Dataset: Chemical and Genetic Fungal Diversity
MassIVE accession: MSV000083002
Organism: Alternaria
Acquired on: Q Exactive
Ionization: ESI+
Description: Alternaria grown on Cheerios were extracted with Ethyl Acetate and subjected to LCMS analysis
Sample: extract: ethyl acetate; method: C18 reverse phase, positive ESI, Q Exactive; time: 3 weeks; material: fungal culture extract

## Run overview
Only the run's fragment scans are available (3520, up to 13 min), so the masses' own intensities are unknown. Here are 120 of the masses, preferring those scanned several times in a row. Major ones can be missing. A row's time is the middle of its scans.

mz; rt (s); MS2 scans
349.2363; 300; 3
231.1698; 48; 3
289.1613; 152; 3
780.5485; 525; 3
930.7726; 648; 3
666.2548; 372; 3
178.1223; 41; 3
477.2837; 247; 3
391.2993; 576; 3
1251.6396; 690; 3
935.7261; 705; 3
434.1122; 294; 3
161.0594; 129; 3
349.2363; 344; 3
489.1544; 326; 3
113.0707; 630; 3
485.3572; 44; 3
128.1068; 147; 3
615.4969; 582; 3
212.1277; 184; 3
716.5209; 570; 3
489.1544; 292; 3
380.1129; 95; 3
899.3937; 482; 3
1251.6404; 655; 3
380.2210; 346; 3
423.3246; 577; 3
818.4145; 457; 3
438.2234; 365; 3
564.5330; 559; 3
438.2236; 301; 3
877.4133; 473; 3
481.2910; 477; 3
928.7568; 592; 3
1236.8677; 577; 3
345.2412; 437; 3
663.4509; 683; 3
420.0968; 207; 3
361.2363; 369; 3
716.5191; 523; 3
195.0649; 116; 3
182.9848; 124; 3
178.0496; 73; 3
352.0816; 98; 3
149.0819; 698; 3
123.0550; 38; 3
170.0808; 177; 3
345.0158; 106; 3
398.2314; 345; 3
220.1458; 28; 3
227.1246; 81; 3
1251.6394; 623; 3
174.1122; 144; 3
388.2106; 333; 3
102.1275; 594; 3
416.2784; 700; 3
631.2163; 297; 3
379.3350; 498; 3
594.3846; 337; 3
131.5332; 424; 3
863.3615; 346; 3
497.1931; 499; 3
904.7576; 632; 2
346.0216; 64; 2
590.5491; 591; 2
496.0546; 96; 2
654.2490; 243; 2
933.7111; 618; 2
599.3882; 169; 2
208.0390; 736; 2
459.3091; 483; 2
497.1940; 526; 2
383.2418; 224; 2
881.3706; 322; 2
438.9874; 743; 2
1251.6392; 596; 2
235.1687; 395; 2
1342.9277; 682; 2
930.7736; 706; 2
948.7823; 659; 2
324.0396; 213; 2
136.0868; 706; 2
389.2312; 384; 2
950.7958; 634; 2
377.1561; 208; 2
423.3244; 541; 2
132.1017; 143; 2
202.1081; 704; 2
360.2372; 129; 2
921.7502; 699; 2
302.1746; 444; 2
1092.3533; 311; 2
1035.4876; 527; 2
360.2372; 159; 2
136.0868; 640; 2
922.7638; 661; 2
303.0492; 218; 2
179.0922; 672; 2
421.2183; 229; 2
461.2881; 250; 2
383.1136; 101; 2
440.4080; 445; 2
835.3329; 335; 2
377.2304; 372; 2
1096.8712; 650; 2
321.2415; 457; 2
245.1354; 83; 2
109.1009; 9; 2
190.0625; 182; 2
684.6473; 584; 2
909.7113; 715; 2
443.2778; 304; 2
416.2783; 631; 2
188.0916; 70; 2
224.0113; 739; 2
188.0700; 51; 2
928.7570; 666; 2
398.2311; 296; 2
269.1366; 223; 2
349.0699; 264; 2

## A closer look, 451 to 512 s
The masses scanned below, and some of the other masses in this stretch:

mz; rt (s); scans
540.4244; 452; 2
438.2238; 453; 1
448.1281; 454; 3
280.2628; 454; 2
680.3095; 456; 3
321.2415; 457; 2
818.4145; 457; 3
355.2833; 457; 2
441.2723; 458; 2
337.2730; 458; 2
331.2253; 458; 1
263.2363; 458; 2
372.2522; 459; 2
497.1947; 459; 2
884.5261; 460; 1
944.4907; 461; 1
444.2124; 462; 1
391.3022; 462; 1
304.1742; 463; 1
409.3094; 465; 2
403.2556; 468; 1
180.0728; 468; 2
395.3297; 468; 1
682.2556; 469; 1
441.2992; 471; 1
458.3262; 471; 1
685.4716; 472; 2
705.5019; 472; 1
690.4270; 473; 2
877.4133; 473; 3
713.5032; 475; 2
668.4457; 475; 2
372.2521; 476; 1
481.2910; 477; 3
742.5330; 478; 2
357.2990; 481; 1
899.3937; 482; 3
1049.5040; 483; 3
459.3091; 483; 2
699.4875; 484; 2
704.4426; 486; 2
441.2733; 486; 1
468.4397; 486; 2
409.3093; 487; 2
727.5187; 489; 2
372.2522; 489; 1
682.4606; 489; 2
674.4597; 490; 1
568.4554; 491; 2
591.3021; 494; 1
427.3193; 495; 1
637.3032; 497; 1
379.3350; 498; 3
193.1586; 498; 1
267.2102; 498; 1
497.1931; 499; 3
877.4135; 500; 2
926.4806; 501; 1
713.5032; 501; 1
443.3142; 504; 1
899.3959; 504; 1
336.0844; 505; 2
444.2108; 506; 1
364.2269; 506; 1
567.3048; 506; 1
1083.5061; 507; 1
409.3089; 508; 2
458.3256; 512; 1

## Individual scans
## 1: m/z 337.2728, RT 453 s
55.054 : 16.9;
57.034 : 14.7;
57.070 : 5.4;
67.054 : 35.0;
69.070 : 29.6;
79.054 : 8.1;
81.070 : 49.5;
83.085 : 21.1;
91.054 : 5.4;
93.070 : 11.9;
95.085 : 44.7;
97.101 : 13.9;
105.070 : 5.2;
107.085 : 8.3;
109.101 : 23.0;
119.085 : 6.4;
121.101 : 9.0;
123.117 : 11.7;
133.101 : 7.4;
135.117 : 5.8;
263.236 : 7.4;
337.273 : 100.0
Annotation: The ion is C21H37O3+. Estimated probability 1.00.
Annotated peaks: m/z 55.054 C4H7+ | m/z 57.034 C3H5O+ | m/z 57.070 C4H9+ | m/z 67.054 C5H7+ | m/z 69.070 C5H9+ | m/z 79.054 C6H7+ | m/z 81.070 C6H9+ | m/z 83.085 C6H11+ | m/z 91.054 C7H7+ | m/z 93.070 C7H9+ | m/z 95.085 C7H11+ | m/z 97.101 C7H13+ | m/z 105.070 C8H9+ | m/z 107.085 C8H11+ | m/z 109.101 C8H13+ | m/z 119.085 C9H11+ | m/z 121.101 C9H13+ | m/z 123.117 C9H15+ | m/z 133.101 C10H13+ | m/z 135.117 C10H15+ | m/z 263.236 C18H31O+ loss of C3H6O2 | m/z 337.273 C21H37O3+ (precursor)

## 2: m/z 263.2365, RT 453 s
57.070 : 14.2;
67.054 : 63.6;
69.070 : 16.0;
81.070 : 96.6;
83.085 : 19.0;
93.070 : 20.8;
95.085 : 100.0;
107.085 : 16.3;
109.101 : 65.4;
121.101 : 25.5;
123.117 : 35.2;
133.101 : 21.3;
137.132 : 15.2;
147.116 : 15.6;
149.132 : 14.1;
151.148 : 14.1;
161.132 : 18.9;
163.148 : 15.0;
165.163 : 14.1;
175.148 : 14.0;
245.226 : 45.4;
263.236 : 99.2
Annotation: The ion is C18H31O+. Estimated probability 1.00. Likely class: Fatty Acyls.
Annotated peaks: m/z 57.070 C4H9+ | m/z 67.054 C5H7+ loss of C13H24O | m/z 69.070 C5H9+ loss of C13H22O | m/z 81.070 C6H9+ loss of C12H22O | m/z 83.085 C6H11+ loss of C12H20O | m/z 93.070 C7H9+ loss of C11H22O | m/z 95.085 C7H11+ loss of C11H20O | m/z 107.085 C8H11+ loss of C10H20O | m/z 109.101 C8H13+ loss of C10H18O | m/z 121.101 C9H13+ loss of C9H18O | m/z 123.117 C9H15+ loss of C9H16O | m/z 133.101 C10H13+ loss of C8H18O | m/z 137.132 C10H17+ loss of C8H14O | m/z 147.116 C11H15+ loss of C7H16O | m/z 149.132 C11H17+ loss of C7H14O | m/z 151.148 C11H19+ loss of C7H12O | m/z 161.132 C12H17+ loss of C6H14O | m/z 163.148 C12H19+ loss of C6H12O | m/z 165.163 C12H21+ loss of C6H10O | m/z 175.148 C13H19+ loss of C5H12O | m/z 245.226 C18H29+ loss of H2O | m/z 263.236 C18H31O+ (precursor)

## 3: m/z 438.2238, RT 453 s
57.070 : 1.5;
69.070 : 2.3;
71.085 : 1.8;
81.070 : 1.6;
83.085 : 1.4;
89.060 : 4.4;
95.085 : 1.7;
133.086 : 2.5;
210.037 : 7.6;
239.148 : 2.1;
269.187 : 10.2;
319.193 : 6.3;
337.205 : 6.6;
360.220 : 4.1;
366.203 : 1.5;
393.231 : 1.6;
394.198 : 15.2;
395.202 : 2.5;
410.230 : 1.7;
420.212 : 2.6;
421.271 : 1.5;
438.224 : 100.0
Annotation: Ion C24H33NNaO5+, likely [M+Na]+ of C24H33NO5; structure open. Estimated probability 0.98.
Annotated peaks: m/z 57.070 C4H9+ | m/z 69.070 C5H9+ | m/z 71.085 C5H11+ | m/z 81.070 C6H9+ | m/z 83.085 C6H11+ | m/z 95.085 C7H11+ | m/z 210.037 C7H9NNaO5+ | m/z 269.187 C17H26NaO+ loss of C7H7NO4 | m/z 319.193 C22H25NO+• | m/z 366.203 C21H29NNaO3+ loss of C3H4O2 | m/z 394.198 C22H29NNaO4+ loss of C2H4O | m/z 410.230 C23H33NNaO4+ loss of CO | m/z 420.212 C24H31NNaO4+ loss of H2O | m/z 438.224 C24H33NNaO5+ (precursor)

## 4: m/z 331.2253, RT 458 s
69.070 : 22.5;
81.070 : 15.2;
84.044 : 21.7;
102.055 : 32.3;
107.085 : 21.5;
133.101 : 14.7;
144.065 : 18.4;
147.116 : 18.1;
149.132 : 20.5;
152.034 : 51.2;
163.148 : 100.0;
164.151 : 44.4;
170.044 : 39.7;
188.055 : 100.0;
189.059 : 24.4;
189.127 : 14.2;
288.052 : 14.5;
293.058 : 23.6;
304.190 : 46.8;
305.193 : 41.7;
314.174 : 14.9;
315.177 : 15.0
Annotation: Ion C21H31O3+, likely [M+H]+ of C21H30O3; structure open. Some main peaks are unassigned, so the spectrum may be mixed.

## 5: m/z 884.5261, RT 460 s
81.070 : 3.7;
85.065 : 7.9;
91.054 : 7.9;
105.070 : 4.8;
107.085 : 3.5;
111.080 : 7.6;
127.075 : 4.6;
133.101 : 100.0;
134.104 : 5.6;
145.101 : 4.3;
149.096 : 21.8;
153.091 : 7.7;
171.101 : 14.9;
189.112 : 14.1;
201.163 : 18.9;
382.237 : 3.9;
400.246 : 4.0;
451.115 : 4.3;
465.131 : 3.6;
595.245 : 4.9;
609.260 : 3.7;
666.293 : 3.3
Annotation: Ion C48H74N3O12+, likely [2M+NH4]+ of C24H35NO6; structure open. Another ion of the same compound would help confirm this. Estimated probability 0.84.
Annotated peaks: m/z 85.065 C5H9O+ | m/z 91.054 C7H7+ | m/z 105.070 C8H9+ | m/z 111.080 C7H11O+ | m/z 127.075 C7H11O2+ | m/z 133.101 C10H13+ | m/z 145.101 C11H13+ | m/z 149.096 C10H13O+ | m/z 153.091 C9H13O2+ | m/z 171.101 C9H15O3+ | m/z 189.112 C9H17O4+ | m/z 201.163 C15H21+ | m/z 400.246 C24H34NO4+

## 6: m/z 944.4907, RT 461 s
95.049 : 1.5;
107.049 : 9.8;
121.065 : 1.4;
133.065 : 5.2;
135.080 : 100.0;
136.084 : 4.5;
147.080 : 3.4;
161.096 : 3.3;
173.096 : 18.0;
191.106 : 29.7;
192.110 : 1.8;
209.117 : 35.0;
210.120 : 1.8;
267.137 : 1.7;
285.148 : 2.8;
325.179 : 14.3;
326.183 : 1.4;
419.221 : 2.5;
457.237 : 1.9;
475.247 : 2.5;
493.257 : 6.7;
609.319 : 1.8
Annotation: Ion C57H70NO11+, likely [M+NH4]+ of C57H66O11; structure open. Estimated probability 0.85.
Structure candidates for C57H66O11 [M+NH4]+, most likely first: CC(C)(c1ccc(OCC(O)CO)cc1)c1ccc(OCC(O)COc2ccc(C(C)(C)c3ccc(OCC(O)COc4ccc(C(C)(C)c5ccc(OCC6CO6)cc5)cc4)cc3)cc2)cc1 (in silico): 0.16 | not listed: 0.84
Annotated peaks: m/z 107.049 C7H7O+ | m/z 133.065 C9H9O+ | m/z 135.080 C9H11O+ | m/z 173.096 C12H13O+ | m/z 191.106 C12H15O2+ | m/z 209.117 C12H17O3+ | m/z 325.179 C21H25O3+ | m/z 493.257 C30H37O6+

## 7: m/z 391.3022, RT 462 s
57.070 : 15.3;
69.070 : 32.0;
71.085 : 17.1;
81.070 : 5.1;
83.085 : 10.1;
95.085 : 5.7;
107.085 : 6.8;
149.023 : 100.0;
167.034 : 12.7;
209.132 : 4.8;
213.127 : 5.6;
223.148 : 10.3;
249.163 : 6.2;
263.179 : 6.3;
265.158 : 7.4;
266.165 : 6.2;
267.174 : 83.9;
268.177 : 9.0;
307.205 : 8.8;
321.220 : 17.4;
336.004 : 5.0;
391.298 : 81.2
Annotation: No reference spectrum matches. Formula: undetermined. Small ions: 107.085 C8H11+, 95.085 C7H11+, 83.085 C6H11+, 81.070 C6H9+, 71.085 C5H11+, 69.070 C5H9+, 57.070 C4H9+.

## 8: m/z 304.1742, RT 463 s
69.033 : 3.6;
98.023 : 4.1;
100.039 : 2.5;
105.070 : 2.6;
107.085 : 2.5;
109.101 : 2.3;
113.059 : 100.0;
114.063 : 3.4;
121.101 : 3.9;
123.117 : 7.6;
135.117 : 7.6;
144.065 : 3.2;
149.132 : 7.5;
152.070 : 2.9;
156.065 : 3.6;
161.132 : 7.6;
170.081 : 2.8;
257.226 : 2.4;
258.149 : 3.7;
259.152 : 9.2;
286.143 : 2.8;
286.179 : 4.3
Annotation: Best ion formula, uncertain: C14H26NO6+. Estimated probability 0.90. Likely class: Carboxylic acids and derivatives.
Annotated peaks: m/z 98.023 C4H4NO2+ | m/z 113.059 C6H9O2+ loss of C8H17NO4 | m/z 123.117 C9H15+ loss of C5H11NO6 | m/z 135.117 C10H15+ loss of C4H11NO6 | m/z 149.132 C11H17+ loss of C3H9NO6 | m/z 161.132 C12H17+

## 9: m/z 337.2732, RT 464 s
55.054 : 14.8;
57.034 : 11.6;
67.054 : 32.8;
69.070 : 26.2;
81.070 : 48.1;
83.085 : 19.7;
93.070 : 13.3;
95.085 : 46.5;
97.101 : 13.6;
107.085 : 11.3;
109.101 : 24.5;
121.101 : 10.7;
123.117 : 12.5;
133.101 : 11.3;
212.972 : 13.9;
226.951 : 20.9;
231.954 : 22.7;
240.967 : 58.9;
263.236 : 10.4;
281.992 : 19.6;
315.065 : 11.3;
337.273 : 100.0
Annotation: The ion is C21H37O3+. Estimated probability 1.00.
Annotated peaks: m/z 55.054 C4H7+ | m/z 57.034 C3H5O+ | m/z 67.054 C5H7+ | m/z 69.070 C5H9+ | m/z 81.070 C6H9+ | m/z 83.085 C6H11+ | m/z 93.070 C7H9+ | m/z 95.085 C7H11+ | m/z 97.101 C7H13+ | m/z 107.085 C8H11+ | m/z 109.101 C8H13+ | m/z 121.101 C9H13+ | m/z 123.117 C9H15+ | m/z 133.101 C10H13+ | m/z 263.236 C18H31O+ loss of C3H6O2 | m/z 337.273 C21H37O3+ (precursor)

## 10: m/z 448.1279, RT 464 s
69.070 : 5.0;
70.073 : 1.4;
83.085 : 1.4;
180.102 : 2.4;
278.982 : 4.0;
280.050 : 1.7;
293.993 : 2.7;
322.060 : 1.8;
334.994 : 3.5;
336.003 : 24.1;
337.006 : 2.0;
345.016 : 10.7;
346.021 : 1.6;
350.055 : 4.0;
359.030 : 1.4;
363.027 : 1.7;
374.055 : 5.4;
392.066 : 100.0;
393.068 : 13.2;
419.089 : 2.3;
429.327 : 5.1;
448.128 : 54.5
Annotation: Reads as metal adduct ion. Estimated probability 0.50.

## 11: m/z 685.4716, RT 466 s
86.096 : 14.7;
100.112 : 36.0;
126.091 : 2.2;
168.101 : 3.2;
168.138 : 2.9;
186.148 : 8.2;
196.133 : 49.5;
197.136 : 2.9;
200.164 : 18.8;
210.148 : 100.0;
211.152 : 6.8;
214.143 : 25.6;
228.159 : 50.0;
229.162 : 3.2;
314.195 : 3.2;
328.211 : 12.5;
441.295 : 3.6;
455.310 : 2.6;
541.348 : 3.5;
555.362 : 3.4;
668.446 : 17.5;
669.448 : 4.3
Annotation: Ion C35H65N4O9+, likely [M+NH4]+ of C35H61N3O9; structure open. Estimated probability 1.00. Likely class: Peptidomimetics.
Structure candidates for C35H61N3O9 [M+NH4]+, most likely first: Enniatin A1, CCC(C)C1C(=O)OC(C(C)C)C(=O)N(C)C(C(C)CC)C(=O)OC(C(C)C)C(=O)N(C)C(C(C)C)C(=O)OC(C(C)C)C(=O)N1C: 0.10 | CCC(C)C1C(=O)OC(C(C)C)C(=O)N(C)C(CC(C)C)C(=O)OC(C(C)C)C(=O)N(C)C(C(C)C)C(=O)OC(C(C)C)C(=O)N1C: 0.03 | not listed: 0.87
Annotated peaks: m/z 86.096 C5H12N+ | m/z 100.112 C6H14N+ | m/z 186.148 C10H20NO2+ | m/z 196.133 C11H18NO2+ | m/z 200.164 C11H22NO2+ | m/z 210.148 C12H20NO2+ | m/z 214.143 C11H20NO3+ | m/z 228.159 C12H22NO3+ | m/z 328.211 C17H30NO5+ | m/z 668.446 C35H62N3O9+ loss of NH3

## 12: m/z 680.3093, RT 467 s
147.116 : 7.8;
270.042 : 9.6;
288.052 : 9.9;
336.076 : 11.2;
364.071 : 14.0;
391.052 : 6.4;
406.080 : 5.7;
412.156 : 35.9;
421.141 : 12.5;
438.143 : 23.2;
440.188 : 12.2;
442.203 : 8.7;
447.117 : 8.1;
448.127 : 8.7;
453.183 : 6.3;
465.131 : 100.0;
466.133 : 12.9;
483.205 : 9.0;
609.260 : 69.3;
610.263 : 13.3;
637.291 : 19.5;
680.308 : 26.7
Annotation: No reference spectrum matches. Formula: undetermined. Small ions: 147.116 C11H15+.

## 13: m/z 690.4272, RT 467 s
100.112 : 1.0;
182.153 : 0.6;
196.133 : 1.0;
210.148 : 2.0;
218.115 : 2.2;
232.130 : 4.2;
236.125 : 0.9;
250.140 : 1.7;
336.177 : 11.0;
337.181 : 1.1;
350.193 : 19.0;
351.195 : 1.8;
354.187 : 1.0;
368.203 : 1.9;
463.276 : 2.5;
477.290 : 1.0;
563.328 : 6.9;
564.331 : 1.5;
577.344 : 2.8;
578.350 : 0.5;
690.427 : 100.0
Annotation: Elutes with scan 11, and the two masses fit one molecule, C35H61N3O9, as [M+NH4]+ there and [M+Na]+ here. The ion is then C35H61N3NaO9+.
Annotated peaks: m/z 100.112 C6H14N+ | m/z 196.133 C11H18NO2+ | m/z 210.148 C12H20NO2+ | m/z 218.115 C11H17NNaO2+ | m/z 232.130 C12H19NNaO2+ | m/z 236.125 C11H19NNaO3+ | m/z 250.140 C12H21NNaO3+ | m/z 336.177 C16H27NNaO5+ | m/z 368.203 C17H31NNaO6+ | m/z 463.276 C23H40N2NaO6+ | m/z 563.328 C28H48N2NaO8+ loss of C7H13NO | m/z 577.344 C29H50N2NaO8+ loss of C6H11NO | m/z 690.427 C35H61N3NaO9+ (precursor)

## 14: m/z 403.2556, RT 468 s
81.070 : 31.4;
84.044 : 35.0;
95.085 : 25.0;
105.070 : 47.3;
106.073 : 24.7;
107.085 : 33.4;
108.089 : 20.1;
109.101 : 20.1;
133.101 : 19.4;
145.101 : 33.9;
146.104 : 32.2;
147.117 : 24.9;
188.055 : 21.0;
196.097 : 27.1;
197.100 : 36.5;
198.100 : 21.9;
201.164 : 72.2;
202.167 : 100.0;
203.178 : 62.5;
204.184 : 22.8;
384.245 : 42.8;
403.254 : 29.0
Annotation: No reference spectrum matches. Formula: undetermined. Small ions: 147.117 C11H15+, 145.101 C11H13+, 133.101 C10H13+, 109.101 C8H13+, 107.085 C8H11+, 105.070 C8H9+, 95.085 C7H11+, 84.044 C4H6NO+, 81.070 C6H9+. Possible markers: 84.044 (glutamate or glutamine fragment).

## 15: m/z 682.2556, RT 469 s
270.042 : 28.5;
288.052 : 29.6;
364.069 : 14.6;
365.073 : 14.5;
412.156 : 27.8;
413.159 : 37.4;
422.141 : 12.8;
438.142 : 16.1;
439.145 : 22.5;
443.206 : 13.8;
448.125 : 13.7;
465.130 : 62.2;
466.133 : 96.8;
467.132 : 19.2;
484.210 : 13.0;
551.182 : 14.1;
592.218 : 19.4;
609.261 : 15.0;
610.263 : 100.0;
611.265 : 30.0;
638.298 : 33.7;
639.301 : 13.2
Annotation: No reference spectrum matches. Formula: undetermined.

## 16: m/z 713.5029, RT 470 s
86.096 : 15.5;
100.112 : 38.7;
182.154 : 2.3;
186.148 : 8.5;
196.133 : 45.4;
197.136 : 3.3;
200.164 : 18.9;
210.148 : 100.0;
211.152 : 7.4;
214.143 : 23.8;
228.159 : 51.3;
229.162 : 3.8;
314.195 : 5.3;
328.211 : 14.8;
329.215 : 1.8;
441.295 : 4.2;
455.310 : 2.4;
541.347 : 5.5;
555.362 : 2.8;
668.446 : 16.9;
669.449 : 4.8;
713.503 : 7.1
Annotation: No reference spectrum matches. Candidate ion formulas, none certain: C37H69N4O9+, score 0.20. Neutral losses: C2H7N to 668.446. Small ions: 100.112 C6H14N+, 86.096 C5H12N+. Possible markers: 86.096 (leucine or isoleucine immonium).

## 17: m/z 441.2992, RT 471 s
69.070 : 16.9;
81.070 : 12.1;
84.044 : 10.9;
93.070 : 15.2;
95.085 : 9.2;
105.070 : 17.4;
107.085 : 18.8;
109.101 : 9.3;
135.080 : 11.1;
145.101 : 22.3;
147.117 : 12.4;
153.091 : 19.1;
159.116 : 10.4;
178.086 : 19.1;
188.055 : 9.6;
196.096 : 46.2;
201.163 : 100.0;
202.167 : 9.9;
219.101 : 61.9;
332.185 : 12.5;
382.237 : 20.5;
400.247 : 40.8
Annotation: The ion is C28H41O4+. This scan alone may not settle the call. Estimated probability 0.93.
Annotated peaks: m/z 69.070 C5H9+ | m/z 81.070 C6H9+ | m/z 93.070 C7H9+ | m/z 95.085 C7H11+ | m/z 105.070 C8H9+ | m/z 107.085 C8H11+ | m/z 109.101 C8H13+ | m/z 135.080 C9H11O+ | m/z 145.101 C11H13+ | m/z 147.117 C11H15+ | m/z 153.091 C9H13O2+ | m/z 159.116 C12H15+ | m/z 201.163 C15H21+ | m/z 219.101 C13H15O3+

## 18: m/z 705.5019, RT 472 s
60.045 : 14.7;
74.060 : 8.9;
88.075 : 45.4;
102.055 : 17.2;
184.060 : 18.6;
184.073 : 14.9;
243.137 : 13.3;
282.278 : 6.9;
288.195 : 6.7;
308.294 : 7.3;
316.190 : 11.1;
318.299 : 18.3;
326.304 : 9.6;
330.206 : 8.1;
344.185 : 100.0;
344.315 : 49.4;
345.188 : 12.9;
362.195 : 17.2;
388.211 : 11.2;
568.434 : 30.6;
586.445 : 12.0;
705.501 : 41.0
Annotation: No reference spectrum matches. Candidate ion formulas, none certain: C40H69N2O8+, score 0.28. Small ions: 102.055 C4H8NO2+, 88.075 C4H10NO+, 74.060 C3H8NO+, 60.045 C2H6NO+.

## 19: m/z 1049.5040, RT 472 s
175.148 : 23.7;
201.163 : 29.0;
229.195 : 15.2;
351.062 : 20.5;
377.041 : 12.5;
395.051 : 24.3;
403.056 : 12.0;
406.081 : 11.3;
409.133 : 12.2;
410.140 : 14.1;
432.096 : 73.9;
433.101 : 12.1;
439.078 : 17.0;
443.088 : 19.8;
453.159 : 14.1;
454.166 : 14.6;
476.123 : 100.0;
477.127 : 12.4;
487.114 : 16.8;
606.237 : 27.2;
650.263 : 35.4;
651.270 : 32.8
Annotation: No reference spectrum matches. Formula: undetermined.

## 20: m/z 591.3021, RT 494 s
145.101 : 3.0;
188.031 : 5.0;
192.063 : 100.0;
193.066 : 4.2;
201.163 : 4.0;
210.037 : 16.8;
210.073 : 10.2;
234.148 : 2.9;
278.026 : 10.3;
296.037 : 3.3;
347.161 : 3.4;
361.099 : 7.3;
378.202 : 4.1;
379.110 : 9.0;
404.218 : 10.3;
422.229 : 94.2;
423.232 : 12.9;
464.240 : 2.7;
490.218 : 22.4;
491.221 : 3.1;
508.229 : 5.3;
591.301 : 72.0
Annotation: Ion C32H44N2NaO7+, likely [M+Na]+ of C32H44N2O7; structure open. Estimated probability 0.85.
Annotated peaks: m/z 188.031 C8H7NNaO3+ | m/z 192.063 C8H11NNaO3+ | m/z 201.163 C15H21+ | m/z 210.037 C7H9NNaO5+ | m/z 210.073 C8H13NNaO4+ | m/z 278.026 C10H9NNaO7+ | m/z 361.099 C15H18N2NaO7+ | m/z 378.202 C22H29NNaO3+ | m/z 404.218 C24H31NNaO3+ loss of C8H13NO4 | m/z 422.229 C24H33NNaO4+ loss of C8H11NO3 | m/z 490.218 C27H33NNaO6+ loss of C5H11NO | m/z 508.229 C27H35NNaO7+ loss of C5H9N | m/z 591.301 C32H44N2NaO7+ (precursor)

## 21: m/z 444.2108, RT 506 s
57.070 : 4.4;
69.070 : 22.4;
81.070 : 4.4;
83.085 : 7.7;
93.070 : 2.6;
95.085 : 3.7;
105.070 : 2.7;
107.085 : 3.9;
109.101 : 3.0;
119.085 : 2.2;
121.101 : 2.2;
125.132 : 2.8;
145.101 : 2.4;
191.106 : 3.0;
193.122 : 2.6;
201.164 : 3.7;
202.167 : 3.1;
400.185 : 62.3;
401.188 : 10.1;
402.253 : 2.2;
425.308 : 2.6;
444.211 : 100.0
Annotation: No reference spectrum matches. Formula: undetermined. Small ions: 107.085 C8H11+, 95.085 C7H11+, 83.085 C6H11+, 81.070 C6H9+, 69.070 C5H9+, 57.070 C4H9+.

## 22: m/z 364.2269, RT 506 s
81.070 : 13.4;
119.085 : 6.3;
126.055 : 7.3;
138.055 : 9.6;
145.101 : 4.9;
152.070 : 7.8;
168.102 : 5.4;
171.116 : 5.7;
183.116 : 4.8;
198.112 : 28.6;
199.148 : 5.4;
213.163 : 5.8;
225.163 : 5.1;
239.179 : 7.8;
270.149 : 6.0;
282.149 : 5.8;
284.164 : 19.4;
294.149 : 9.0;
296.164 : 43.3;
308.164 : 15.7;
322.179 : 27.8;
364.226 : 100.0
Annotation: Best ion formula, uncertain: C24H30NO2+. Another ion of the same compound would help confirm this. Estimated probability 0.70.
Annotated peaks: m/z 81.070 C6H9+ | m/z 119.085 C9H11+ | m/z 126.055 C6H8NO2+ | m/z 138.055 C7H8NO2+ | m/z 145.101 C11H13+ | m/z 152.070 C8H10NO2+ | m/z 168.102 C9H14NO2+ loss of C15H16 | m/z 171.116 C13H15+ loss of C11H15NO2 | m/z 183.116 C14H15+ loss of C10H15NO2 | m/z 199.148 C15H19+ loss of C9H11NO2 | m/z 213.163 C16H21+ loss of C8H9NO2 | m/z 225.163 C17H21+ loss of C7H9NO2 | m/z 239.179 C18H23+ loss of C6H7NO2 | m/z 270.149 C17H20NO2+ loss of C7H10 | m/z 282.149 C18H20NO2+ loss of C6H10 | m/z 284.164 C18H22NO2+ loss of C6H8 | m/z 294.149 C19H20NO2+ loss of C5H10 | m/z 296.164 C19H22NO2+ loss of C5H8 | m/z 308.164 C20H22NO2+ loss of C4H8 | m/z 322.179 C21H24NO2+ loss of C3H6 | m/z 364.226 C24H30NO2+ (precursor)

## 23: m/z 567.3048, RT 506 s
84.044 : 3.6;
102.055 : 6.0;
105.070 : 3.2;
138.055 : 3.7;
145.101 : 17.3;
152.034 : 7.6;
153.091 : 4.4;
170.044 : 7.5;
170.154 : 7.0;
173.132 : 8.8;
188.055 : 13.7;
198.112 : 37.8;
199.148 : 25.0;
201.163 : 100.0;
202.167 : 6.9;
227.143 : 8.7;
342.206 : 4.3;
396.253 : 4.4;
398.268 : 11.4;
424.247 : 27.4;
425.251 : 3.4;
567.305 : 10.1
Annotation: Best ion formula, uncertain: C32H43N2O7+. Estimated probability 0.58.
Annotated peaks: m/z 102.055 C4H8NO2+ | m/z 145.101 C11H13+ | m/z 152.034 C7H6NO3+ | m/z 153.091 C9H13O2+ | m/z 170.044 C7H8NO4+ | m/z 170.154 C10H20NO+ | m/z 173.132 C13H17+ | m/z 188.055 C7H10NO5+ | m/z 198.112 C10H16NO3+ | m/z 199.148 C15H19+ | m/z 201.163 C15H21+ | m/z 227.143 C16H19O+ | m/z 342.206 C21H28NO3+ | m/z 396.253 C25H34NO3+ loss of C7H9NO4 | m/z 398.268 C25H36NO3+ loss of C7H7NO4 | m/z 424.247 C26H34NO4+ loss of C6H9NO3 | m/z 567.305 C32H43N2O7+ (precursor)

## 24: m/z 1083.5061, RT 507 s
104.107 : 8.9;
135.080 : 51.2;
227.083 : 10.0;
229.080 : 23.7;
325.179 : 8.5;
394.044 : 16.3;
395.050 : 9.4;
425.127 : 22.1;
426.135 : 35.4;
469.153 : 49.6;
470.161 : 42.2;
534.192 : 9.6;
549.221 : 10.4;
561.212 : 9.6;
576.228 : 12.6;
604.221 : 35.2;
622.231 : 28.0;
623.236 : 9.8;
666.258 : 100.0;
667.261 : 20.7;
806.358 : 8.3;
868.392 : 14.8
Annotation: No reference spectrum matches. Formula: undetermined. Small ions: 135.080 C9H11O+, 104.107 C5H14NO+.

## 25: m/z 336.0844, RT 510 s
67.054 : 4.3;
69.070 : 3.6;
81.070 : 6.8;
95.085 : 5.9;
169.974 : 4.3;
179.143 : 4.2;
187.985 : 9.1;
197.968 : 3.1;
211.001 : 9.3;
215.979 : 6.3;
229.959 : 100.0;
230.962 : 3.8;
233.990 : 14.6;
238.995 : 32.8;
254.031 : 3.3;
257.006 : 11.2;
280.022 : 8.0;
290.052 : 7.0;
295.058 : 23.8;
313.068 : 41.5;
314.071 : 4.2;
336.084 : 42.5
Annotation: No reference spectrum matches. Formula: undetermined. Small ions: 95.085 C7H11+, 81.070 C6H9+.

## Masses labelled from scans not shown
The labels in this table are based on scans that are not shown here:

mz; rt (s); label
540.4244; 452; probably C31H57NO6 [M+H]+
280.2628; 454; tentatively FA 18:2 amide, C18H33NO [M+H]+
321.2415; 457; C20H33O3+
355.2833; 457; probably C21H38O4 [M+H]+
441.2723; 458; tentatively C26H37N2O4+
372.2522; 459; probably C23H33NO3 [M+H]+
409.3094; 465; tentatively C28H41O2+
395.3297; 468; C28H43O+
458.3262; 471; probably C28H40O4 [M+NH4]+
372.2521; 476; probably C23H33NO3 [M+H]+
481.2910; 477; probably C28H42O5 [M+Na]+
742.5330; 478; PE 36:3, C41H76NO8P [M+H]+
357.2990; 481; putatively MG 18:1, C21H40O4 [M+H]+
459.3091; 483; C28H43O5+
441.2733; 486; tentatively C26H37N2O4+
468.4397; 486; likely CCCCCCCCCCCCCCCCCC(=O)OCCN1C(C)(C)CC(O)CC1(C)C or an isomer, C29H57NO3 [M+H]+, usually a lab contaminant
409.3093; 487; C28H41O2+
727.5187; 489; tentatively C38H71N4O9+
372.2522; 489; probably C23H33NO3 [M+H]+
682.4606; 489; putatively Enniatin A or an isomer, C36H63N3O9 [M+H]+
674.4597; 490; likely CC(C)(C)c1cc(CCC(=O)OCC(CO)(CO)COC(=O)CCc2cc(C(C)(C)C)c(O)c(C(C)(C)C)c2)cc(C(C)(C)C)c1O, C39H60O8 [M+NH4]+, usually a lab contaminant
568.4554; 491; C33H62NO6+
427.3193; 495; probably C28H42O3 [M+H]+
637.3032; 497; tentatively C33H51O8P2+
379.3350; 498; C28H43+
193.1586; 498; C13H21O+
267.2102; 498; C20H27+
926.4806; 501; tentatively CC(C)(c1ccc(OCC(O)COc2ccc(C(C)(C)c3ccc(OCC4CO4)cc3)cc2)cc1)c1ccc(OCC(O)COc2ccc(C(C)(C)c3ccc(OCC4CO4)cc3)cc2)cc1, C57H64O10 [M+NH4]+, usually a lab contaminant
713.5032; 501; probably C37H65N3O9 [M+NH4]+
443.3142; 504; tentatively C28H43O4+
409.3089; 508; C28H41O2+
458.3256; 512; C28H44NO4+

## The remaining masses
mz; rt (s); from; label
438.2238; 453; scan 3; probably C24H33NO5 [M+Na]+
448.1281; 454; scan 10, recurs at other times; probably a metal adduct ion (perhaps background, or a peak's tail)
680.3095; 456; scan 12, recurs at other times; unknown (perhaps background, or a peak's tail)
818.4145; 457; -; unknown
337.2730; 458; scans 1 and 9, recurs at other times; C21H37O3+ (perhaps background, or a peak's tail)
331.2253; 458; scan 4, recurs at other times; probably C21H30O3 [M+H]+ (the spectrum may be mixed) (perhaps background, or a peak's tail)
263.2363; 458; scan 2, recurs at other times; C18H31O+ (perhaps background, or a peak's tail)
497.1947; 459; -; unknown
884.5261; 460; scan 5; probably C24H35NO6 [2M+NH4]+
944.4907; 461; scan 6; probably C57H66O11 [M+NH4]+
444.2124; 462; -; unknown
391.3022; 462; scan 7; unknown
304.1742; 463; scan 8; tentatively C14H26NO6+
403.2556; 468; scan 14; unknown
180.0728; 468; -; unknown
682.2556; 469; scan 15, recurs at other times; unknown (perhaps background, or a peak's tail)
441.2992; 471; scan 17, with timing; probably [M+H]+ of the molecule that gives 458.3262 (C28H40O4)
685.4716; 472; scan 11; probably C35H61N3O9 [M+NH4]+
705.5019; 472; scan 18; unknown
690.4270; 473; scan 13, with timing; probably [M+Na]+ of the molecule that gives 685.4716 (C35H61N3O9)
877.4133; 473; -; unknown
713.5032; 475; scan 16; unknown
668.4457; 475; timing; probably [M+H]+ of the molecule that gives 685.4716 (C35H61N3O9)
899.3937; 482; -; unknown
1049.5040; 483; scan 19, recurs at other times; unknown (perhaps background, or a peak's tail)
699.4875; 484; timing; probably [M+NH4]+ of the molecule that gives 682.4606 (putatively Enniatin A or an isomer)
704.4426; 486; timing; probably [M+Na]+ of the molecule that gives 682.4606 (putatively Enniatin A or an isomer)
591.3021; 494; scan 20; probably C32H44N2O7 [M+Na]+
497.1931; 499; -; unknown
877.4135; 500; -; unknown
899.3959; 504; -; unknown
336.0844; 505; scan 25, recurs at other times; unknown (perhaps background, or a peak's tail)
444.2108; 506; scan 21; unknown
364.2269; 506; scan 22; tentatively C24H30NO2+
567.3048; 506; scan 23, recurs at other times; tentatively C32H43N2O7+ (perhaps background, or a peak's tail)
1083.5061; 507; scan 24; unknown

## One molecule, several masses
- At 471 s, 2 masses probably come from one molecule, C28H40O4: 458.3262 [M+NH4]+ and 441.2992 [M+H]+.
- At 472 s, 3 masses probably come from one molecule, C35H61N3O9: 685.4716 [M+NH4]+, 668.4457 [M+H]+ and 690.4270 [M+Na]+.
- At 489 s, 3 masses probably come from one molecule, putatively Enniatin A or an isomer (C36H63N3O9): 682.4606 [M+H]+, 704.4426 [M+Na]+ and 699.4875 [M+NH4]+.